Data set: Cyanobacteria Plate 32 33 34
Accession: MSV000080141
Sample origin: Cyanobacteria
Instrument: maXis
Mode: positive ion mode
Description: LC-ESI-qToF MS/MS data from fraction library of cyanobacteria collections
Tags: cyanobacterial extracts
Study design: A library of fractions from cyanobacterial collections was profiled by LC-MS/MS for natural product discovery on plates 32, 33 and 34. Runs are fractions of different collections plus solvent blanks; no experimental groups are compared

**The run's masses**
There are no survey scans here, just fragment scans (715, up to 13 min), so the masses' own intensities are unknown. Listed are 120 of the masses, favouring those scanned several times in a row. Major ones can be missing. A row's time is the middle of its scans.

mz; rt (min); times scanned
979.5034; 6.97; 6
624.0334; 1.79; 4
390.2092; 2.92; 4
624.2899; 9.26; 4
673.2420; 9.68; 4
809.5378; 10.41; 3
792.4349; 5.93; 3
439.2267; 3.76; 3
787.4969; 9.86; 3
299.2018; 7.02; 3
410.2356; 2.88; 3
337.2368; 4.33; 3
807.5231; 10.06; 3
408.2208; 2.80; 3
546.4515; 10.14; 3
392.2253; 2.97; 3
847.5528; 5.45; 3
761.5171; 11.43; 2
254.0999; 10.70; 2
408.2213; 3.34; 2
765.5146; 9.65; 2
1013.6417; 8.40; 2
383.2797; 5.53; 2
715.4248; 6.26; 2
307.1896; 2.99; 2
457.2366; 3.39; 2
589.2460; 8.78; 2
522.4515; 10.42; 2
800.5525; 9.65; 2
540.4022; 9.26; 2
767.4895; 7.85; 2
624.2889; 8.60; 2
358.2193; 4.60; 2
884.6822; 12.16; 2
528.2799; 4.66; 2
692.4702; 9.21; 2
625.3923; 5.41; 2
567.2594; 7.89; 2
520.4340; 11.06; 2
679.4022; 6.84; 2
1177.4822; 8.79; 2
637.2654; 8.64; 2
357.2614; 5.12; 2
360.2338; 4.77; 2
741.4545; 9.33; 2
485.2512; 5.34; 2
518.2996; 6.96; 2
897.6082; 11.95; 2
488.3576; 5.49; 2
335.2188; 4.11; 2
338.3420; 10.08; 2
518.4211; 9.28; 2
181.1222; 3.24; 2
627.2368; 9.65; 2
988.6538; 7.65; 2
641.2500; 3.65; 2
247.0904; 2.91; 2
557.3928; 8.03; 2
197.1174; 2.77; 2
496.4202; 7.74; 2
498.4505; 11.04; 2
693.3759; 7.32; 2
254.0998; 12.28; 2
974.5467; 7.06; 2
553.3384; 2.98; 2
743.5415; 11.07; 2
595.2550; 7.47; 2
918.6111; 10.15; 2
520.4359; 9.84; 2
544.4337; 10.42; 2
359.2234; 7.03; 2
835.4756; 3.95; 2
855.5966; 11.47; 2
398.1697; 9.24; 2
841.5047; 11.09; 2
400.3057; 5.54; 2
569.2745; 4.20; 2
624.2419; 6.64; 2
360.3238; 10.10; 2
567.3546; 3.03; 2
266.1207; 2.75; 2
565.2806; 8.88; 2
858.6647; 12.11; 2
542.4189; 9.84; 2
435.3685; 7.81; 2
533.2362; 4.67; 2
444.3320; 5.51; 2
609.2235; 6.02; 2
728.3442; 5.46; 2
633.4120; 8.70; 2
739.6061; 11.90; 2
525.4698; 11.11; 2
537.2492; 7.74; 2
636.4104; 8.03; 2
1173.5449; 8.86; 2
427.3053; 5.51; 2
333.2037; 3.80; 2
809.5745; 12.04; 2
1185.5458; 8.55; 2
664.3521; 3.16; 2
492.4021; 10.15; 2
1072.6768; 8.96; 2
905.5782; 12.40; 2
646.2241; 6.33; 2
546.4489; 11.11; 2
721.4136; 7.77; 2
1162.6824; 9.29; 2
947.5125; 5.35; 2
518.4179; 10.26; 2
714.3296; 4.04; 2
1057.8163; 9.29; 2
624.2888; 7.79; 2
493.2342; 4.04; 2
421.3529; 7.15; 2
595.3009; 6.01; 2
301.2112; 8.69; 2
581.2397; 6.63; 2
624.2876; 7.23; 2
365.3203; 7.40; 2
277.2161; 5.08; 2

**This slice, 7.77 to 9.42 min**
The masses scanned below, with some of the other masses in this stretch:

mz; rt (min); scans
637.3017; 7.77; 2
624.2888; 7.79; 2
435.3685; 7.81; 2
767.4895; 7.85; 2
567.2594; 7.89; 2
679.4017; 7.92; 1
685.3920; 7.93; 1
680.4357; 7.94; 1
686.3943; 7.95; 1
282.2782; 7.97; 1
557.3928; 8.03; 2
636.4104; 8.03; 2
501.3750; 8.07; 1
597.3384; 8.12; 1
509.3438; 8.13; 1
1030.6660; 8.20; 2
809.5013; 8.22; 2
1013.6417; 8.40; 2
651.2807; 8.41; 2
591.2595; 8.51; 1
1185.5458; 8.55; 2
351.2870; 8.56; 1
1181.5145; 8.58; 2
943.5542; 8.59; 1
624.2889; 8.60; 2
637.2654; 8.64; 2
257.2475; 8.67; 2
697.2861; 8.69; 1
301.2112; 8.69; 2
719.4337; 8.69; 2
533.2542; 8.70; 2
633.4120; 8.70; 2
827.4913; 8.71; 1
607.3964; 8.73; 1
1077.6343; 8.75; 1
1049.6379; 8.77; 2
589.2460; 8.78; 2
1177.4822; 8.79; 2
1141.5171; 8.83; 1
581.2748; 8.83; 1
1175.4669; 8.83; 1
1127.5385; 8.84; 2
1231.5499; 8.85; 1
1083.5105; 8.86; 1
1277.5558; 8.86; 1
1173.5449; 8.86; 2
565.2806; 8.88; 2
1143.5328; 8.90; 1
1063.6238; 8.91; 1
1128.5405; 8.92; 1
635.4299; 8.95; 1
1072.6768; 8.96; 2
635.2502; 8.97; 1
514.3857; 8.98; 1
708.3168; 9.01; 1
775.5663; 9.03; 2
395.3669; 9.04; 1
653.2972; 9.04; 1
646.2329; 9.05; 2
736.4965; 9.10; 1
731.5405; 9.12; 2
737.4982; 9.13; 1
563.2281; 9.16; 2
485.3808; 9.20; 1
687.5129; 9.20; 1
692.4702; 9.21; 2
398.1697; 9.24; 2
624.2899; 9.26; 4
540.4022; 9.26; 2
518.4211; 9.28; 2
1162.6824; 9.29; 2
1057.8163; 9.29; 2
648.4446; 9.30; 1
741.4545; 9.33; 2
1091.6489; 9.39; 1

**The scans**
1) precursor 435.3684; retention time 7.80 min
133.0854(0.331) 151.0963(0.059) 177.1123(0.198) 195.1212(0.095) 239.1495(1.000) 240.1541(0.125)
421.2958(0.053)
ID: Peaks explained: 239.1495 C10H23O6+, 195.1212 C8H19O5+. [M+H]+ of C24H50O6; a weak lead is CCCCCCCCCCCCCCOCCOCCOCCOCCOCCO or something close to it. Estimated probability 0.52. Class: Organooxygen compounds.

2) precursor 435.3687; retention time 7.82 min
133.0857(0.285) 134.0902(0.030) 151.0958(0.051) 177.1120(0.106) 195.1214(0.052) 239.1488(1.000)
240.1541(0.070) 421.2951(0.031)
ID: Fragments: 239.1488 C10H23O6+, 195.1214 C8H19O5+, 151.0958 C6H15O4+. [M+H]+ of C24H50O6; a weak lead is CCCCCCCCCCCCCCOCCOCCOCCOCCOCCO or something close to it. Estimated probability 0.52. Class: Organooxygen compounds.

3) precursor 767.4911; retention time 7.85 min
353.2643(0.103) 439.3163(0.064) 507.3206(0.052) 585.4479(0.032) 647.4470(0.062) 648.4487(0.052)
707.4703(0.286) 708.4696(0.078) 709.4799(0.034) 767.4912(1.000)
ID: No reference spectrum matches. No confident formula. Precursor loses C2H4O2 to 707.4703.

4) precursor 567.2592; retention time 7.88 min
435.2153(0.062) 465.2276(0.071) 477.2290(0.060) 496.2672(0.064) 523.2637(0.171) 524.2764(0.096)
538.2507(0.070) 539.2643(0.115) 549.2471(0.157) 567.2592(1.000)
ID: Ion C33H35N4O5+, likely [M+H]+ of C33H34N4O5; structure open. Estimated probability 0.93. Class: Tetrapyrroles and derivatives.

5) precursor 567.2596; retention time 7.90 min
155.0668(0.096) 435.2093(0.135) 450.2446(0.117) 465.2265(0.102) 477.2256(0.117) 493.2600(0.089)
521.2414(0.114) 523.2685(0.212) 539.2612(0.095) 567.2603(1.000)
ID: Ion C33H35N4O5+, likely [M+H]+ of C33H34N4O5; structure open. Estimated probability 0.90. Class: Tetrapyrroles and derivatives. This scan alone may not settle the call.

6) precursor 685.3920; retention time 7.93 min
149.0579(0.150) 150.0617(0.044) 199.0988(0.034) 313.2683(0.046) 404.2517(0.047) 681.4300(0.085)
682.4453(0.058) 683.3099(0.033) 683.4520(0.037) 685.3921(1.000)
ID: Composition C37H58NaO10+; not identified further. This ion alone may not settle the call.

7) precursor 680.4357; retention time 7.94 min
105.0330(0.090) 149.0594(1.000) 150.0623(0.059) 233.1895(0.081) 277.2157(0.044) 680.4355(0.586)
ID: Tentatively CCCCCCCCc1ccc(OCCOCCOCCOCCOCCOCCOCCOCCOC(=O)c2ccccc2)cc1 (C37H58O10, [M+NH4]+). Estimated probability 0.67.
Candidates for C37H58O10 [M+NH4]+, with the chance of each: 67% CCCCCCCCc1ccc(OCCOCCOCCOCCOCCOCCOCCOCCOC(=O)c2ccccc2)cc1; 33% none of these

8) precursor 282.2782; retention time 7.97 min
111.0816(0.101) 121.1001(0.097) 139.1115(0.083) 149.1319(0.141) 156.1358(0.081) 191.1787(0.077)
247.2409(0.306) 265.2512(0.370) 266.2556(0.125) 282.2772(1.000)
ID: Likely the lipid FA 18:1 amide (C18H35NO, [M+H]+). Estimated probability 0.75.

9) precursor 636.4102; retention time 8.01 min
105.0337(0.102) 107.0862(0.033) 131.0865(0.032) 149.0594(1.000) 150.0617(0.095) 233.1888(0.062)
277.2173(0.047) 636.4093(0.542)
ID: Ion C35H58NO9+, likely [M+NH4]+ of C35H54O9; structure open. Estimated probability 0.88. Class: Benzene and substituted derivatives.
Candidates for C35H54O9 [M+NH4]+, with the chance of each: 17% CC(C)(C)CC(C)(C)c1ccc(OCCOCCOCCOCCOCCOCCOCCOC(=O)c2ccccc2)cc1 (in silico); 4% CCCCCCCCc1ccc(OCCOCCOCCOCCOCCOCCOCCOC(=O)c2ccccc2)cc1; 79% none of these

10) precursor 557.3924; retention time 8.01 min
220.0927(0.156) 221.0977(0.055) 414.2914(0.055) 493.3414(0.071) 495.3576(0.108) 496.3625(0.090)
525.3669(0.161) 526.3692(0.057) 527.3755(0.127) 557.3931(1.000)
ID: Ion C31H54N2NaO5+, likely [M+Na]+ of C31H54N2O5; structure open.

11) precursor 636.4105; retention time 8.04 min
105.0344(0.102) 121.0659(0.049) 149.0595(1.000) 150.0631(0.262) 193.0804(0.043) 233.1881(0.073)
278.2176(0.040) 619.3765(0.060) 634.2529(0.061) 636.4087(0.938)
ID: Ion C35H58NO9+, likely [M+NH4]+ of C35H54O9; structure open. Estimated probability 0.87. Class: Benzene and substituted derivatives.
Candidates for C35H54O9 [M+NH4]+, with the chance of each: 17% CC(C)(C)CC(C)(C)c1ccc(OCCOCCOCCOCCOCCOCCOCCOC(=O)c2ccccc2)cc1 (in silico); 4% CCCCCCCCc1ccc(OCCOCCOCCOCCOCCOCCOCCOC(=O)c2ccccc2)cc1; 79% none of these

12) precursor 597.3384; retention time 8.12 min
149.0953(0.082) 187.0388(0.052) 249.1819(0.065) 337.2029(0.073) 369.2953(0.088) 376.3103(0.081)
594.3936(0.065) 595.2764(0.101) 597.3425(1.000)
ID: Ion C33H50NaO8+, likely [M+Na]+ of C33H50O8; structure open. This ion alone may not settle the call. Estimated probability 0.83.

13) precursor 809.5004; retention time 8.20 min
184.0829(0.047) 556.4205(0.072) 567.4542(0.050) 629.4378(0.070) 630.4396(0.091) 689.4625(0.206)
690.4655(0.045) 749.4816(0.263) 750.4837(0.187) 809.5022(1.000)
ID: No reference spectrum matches. No confident formula. Precursor loses C2H4O2 to 749.4816, C6H12O6 to 629.4378.

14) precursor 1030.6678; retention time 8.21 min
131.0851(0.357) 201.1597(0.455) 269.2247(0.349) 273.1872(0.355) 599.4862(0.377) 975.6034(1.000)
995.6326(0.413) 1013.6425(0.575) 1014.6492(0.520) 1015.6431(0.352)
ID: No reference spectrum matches. No confident formula. Precursor loses NH3 to 1013.6425, H2O + NH3 to 995.6326. By mass alone: 131.0851 C10H11+.

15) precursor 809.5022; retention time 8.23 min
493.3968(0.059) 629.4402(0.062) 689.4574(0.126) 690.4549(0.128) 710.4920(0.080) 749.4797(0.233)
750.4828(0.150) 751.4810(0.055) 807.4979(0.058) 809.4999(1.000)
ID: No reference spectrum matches. No confident formula. Precursor loses C2H4O2 to 749.4797, C6H12O6 to 629.4402.

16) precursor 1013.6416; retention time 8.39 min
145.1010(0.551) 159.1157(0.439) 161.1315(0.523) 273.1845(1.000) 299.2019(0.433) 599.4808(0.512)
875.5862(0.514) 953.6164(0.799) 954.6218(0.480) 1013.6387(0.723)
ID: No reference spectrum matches. No confident formula. Precursor loses C2H4O2 to 953.6164. By mass alone: 145.1010 C11H13+.

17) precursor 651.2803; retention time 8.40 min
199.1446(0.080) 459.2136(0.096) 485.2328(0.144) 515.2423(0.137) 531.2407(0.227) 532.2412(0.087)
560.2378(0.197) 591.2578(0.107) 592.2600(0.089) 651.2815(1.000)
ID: Ion formula probably C34H44NaO11+. Estimated probability 0.63.

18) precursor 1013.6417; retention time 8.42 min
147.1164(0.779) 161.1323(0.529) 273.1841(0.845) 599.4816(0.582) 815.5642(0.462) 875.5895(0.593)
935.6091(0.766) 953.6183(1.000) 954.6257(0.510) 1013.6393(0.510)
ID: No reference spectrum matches. No confident formula. Precursor loses C2H4O2 to 953.6183. By mass alone: 161.1323 C12H17+, 147.1164 C11H15+.

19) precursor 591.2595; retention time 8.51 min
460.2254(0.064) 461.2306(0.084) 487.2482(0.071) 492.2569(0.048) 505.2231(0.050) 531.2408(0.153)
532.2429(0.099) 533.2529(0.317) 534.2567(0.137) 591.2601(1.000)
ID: Ion formula probably C32H40NaO9+. This scan alone may not settle the call. Estimated probability 0.67.

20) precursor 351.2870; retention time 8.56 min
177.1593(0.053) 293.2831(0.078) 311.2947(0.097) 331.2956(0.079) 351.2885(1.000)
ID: Ion formula probably C20H40NaO3+. Estimated probability 0.51.

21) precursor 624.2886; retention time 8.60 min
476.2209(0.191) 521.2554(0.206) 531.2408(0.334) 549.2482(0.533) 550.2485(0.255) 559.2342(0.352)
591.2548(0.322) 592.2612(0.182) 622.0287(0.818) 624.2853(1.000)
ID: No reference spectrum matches. No confident formula. Precursor loses CH4O to 592.2612.

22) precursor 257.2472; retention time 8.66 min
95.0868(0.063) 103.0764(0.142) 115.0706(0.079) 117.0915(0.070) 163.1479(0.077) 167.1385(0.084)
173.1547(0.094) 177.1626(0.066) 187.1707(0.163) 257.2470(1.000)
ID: Composition C16H33O2+; not identified further. This scan alone may not settle the call.

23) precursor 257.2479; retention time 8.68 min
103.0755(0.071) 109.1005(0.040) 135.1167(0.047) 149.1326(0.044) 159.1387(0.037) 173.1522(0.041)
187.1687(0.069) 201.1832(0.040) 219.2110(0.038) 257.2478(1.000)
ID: Ion formula probably C16H33O2+.

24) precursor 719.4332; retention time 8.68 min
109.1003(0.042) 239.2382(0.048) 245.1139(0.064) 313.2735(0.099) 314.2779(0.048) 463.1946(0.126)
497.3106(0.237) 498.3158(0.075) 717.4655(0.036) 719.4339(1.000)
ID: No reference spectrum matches. No confident formula.

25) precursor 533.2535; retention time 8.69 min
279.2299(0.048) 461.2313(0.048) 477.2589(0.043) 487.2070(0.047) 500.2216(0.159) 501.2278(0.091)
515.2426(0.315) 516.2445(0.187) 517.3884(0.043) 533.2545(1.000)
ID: Ion formula probably C33H33N4O3+. This scan alone may not settle the call. Estimated probability 0.69.

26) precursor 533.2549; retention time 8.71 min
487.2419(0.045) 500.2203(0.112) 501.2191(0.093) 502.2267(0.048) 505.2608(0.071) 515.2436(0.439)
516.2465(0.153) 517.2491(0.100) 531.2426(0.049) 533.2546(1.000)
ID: Ion formula probably C33H33N4O3+. Estimated probability 0.60.

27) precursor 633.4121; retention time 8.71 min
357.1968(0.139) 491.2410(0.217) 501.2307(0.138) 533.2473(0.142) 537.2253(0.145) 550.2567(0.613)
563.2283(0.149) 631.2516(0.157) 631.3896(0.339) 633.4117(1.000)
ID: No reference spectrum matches. No confident formula.

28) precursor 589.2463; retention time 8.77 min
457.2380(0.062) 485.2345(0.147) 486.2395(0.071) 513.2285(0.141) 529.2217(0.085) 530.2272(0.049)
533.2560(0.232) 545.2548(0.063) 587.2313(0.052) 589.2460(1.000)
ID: Likely C=CC1=C(C)c2cc3[nH]c(cc4nc(c5c6[nH]c(cc1n2)c(C)c6C(=O)C5C(O)OC)C(C=CC(=O)O)=C4C)c(C)c3C=C (C35H32N4O5, [M+H]+). Estimated probability 0.71.
Candidates for C35H32N4O5 [M+H]+, with the chance of each: 71% C=CC1=C(C)c2cc3[nH]c(cc4nc(c5c6[nH]c(cc1n2)c(C)c6C(=O)C5C(O)OC)C(C=CC(=O)O)=C4C)c(C)c3C=C; 29% none of these

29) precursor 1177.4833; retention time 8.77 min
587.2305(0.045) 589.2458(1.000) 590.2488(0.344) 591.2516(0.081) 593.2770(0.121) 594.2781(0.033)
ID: Elutes with scan 28, and together they fit one molecule, C35H32N4O5, as [M+H]+ there and [2M+H]+ here. That would make the ion C70H65N8O10+.

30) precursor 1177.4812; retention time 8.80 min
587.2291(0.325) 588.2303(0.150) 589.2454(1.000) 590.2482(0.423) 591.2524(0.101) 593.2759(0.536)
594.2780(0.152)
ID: Comes out with scan 28, and the two masses fit one molecule, C35H32N4O5, as [M+H]+ there and [2M+H]+ here. So this ion is probably C70H65N8O10+.

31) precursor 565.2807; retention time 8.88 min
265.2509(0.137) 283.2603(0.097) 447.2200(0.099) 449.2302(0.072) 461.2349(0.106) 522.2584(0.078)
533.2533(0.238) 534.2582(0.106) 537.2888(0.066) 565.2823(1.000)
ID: Ion C34H37N4O4+, likely [M+H]+ of C34H36N4O4; structure open. Estimated probability 0.84. Class: Tetrapyrroles and derivatives. This scan alone may not settle the call.
Candidates for C34H36N4O4 [M+H]+, with the chance of each: 10% C=Cc1c2[nH]c(c1C)C=C1NC(=C3c4[nH]c(c(C)c4C(=O)C3C(=O)OC)C=c3[nH]c(c(C=O)c3CC)=C2)C(CC)C1C; 4% C=Cc1c2[nH]c(c1C)C=C1NC(=C3c4[nH]c(c(C)c4C(=O)C3C(=O)OC)C=c3[nH]c(c(C)c3C)=C2)C(CCC=O)C1C; 4% Aristophyll B, C=CC1=C(C)c2cc3[nH]c(cc4nc(cc5[nH]c(cc1n2)c(C)c5CC)C(C)=C4C(=O)OC)c(CCC(=O)OC)c3C; 82% none of these

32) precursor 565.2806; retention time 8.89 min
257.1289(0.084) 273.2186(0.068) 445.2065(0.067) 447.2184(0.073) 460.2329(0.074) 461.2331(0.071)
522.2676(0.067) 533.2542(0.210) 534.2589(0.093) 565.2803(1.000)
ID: Ion C34H37N4O4+, likely [M+H]+ of C34H36N4O4; structure open. Estimated probability 0.84. Class: Tetrapyrroles and derivatives. This scan alone may not settle the call.
Candidates for C34H36N4O4 [M+H]+, with the chance of each: 10% C=Cc1c2[nH]c(c1C)C=C1NC(=C3c4[nH]c(c(C)c4C(=O)C3C(=O)OC)C=c3[nH]c(c(C=O)c3CC)=C2)C(CC)C1C; 4% C=Cc1c2[nH]c(c1C)C=C1NC(=C3c4[nH]c(c(C)c4C(=O)C3C(=O)OC)C=c3[nH]c(c(C)c3C)=C2)C(CCC=O)C1C; 4% Aristophyll B, C=CC1=C(C)c2cc3[nH]c(cc4nc(cc5[nH]c(cc1n2)c(C)c5CC)C(C)=C4C(=O)OC)c(CCC(=O)OC)c3C; 82% none of these

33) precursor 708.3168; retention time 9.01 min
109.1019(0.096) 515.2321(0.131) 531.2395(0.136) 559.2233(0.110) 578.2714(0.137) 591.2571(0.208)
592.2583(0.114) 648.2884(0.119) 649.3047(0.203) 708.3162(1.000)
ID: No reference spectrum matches. No confident formula. By mass alone: 109.1019 C8H13+.

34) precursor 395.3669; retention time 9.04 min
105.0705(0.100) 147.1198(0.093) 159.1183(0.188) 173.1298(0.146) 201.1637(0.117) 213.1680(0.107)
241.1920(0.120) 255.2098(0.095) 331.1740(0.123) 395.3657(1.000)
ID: Ion formula probably C29H47+. May be an in-source fragment.

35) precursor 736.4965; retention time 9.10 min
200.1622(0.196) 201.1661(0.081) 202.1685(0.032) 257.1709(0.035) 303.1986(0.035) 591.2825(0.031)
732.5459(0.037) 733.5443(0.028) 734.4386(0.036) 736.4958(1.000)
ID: Ion formula probably C41H71NO8P+. This scan alone may not settle the call.

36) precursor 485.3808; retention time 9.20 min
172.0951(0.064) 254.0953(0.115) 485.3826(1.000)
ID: Composition C26H54NaO6+; not identified further. This ion alone may not settle the call.

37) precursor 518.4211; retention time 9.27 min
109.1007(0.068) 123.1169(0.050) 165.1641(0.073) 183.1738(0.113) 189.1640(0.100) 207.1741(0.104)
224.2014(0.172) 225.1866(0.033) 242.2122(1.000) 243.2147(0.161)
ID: Ion formula probably C32H56NO4+. Estimated probability 0.65.

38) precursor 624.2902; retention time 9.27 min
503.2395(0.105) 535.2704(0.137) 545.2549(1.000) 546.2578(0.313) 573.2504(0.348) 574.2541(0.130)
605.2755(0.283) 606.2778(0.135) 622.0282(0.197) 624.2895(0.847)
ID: Formula only (level 4): C32H36F3N7O3, [M+H]+.

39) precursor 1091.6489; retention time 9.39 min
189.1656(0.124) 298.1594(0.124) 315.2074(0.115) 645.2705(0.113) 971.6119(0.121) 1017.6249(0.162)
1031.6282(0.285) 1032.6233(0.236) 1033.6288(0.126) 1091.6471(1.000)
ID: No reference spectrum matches. No confident formula. Precursor loses C2H4O2 to 1031.6282.

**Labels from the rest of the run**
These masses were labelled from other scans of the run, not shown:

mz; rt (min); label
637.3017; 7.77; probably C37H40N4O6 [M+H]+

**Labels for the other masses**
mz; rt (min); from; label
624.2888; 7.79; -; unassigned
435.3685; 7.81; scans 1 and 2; tentatively CCCCCCCCCCCCCCOCCOCCOCCOCCOCCO or an isomer, C24H50O6 [M+H]+, usually a lab contaminant
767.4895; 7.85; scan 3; unassigned
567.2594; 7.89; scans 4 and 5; probably C33H34N4O5 [M+H]+
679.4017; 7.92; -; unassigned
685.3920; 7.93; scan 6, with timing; probably [M+Na]+ of the molecule that gives 680.4357 (C37H58O10), usually a lab contaminant
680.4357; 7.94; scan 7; tentatively CCCCCCCCc1ccc(OCCOCCOCCOCCOCCOCCOCCOCCOC(=O)c2ccccc2)cc1, C37H58O10 [M+NH4]+, usually a lab contaminant
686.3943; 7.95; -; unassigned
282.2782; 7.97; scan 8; likely FA 18:1 amide, C18H35NO [M+H]+, usually a lab contaminant
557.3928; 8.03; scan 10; probably C31H54N2O5 [M+Na]+
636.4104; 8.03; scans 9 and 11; probably C35H54O9 [M+NH4]+
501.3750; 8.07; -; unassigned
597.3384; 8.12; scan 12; probably C33H50O8 [M+Na]+
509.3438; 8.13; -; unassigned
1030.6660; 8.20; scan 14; unassigned
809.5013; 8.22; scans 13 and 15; unassigned
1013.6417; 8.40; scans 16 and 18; unassigned
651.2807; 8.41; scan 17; tentatively C34H44NaO11+
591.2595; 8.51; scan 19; tentatively C32H40NaO9+
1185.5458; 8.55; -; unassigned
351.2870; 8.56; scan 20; tentatively C20H40NaO3+
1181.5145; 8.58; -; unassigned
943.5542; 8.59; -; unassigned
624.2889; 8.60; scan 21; unassigned
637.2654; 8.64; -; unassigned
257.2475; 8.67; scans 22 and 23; probably C16H33O2+
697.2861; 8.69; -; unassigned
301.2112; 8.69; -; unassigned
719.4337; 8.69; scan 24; unassigned
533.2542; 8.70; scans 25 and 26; tentatively C33H33N4O3+
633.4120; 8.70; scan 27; unassigned
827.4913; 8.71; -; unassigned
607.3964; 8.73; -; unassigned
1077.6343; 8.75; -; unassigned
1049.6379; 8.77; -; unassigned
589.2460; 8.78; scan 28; likely C=CC1=C(C)c2cc3[nH]c(cc4nc(c5c6[nH]c(cc1n2)c(C)c6C(=O)C5C(O)OC)C(C=CC(=O)O)=C4C)c(C)c3C=C, C35H32N4O5 [M+H]+
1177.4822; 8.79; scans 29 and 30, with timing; probably [2M+H]+ of the molecule that gives 589.2460 (C35H32N4O5)
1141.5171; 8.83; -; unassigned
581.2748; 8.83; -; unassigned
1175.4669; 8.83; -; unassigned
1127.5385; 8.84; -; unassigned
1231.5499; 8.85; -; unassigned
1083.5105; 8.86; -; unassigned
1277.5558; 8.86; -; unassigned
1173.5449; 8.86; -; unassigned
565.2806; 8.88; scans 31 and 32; probably C34H36N4O4 [M+H]+
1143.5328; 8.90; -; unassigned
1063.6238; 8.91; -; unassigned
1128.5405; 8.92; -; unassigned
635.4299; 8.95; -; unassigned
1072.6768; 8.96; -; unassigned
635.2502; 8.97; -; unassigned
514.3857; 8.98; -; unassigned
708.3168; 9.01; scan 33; unassigned
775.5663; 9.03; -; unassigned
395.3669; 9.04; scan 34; tentatively C29H47+
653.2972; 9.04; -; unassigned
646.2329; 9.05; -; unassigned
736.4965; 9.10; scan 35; tentatively C41H71NO8P+
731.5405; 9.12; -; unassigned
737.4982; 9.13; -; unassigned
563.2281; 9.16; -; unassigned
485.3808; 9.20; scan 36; probably C26H54NaO6+
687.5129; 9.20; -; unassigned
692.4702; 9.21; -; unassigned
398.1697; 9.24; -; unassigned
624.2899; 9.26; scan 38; probably C32H36F3N7O3 [M+H]+
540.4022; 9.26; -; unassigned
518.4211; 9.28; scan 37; tentatively C32H56NO4+
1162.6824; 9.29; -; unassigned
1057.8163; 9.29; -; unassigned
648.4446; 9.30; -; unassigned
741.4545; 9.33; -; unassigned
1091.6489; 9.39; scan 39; unassigned

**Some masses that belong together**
- At 7.94 min, 2 masses probably come from one molecule, tentatively CCCCCCCCc1ccc(OCCOCCOCCOCCOCCOCCOCCOCCOC(=O)c2ccccc2)cc1 (C37H58O10), usually a lab contaminant: 680.4357 [M+NH4]+ and 685.3920 [M+Na]+.
- At 8.78 min, 2 masses probably come from one molecule, likely C=CC1=C(C)c2cc3[nH]c(cc4nc(c5c6[nH]c(cc1n2)c(C)c6C(=O)C5C(O)OC)C(C=CC(=O)O)=C4C)c(C)c3C=C (C35H32N4O5): 589.2460 [M+H]+ and 1177.4822 [2M+H]+.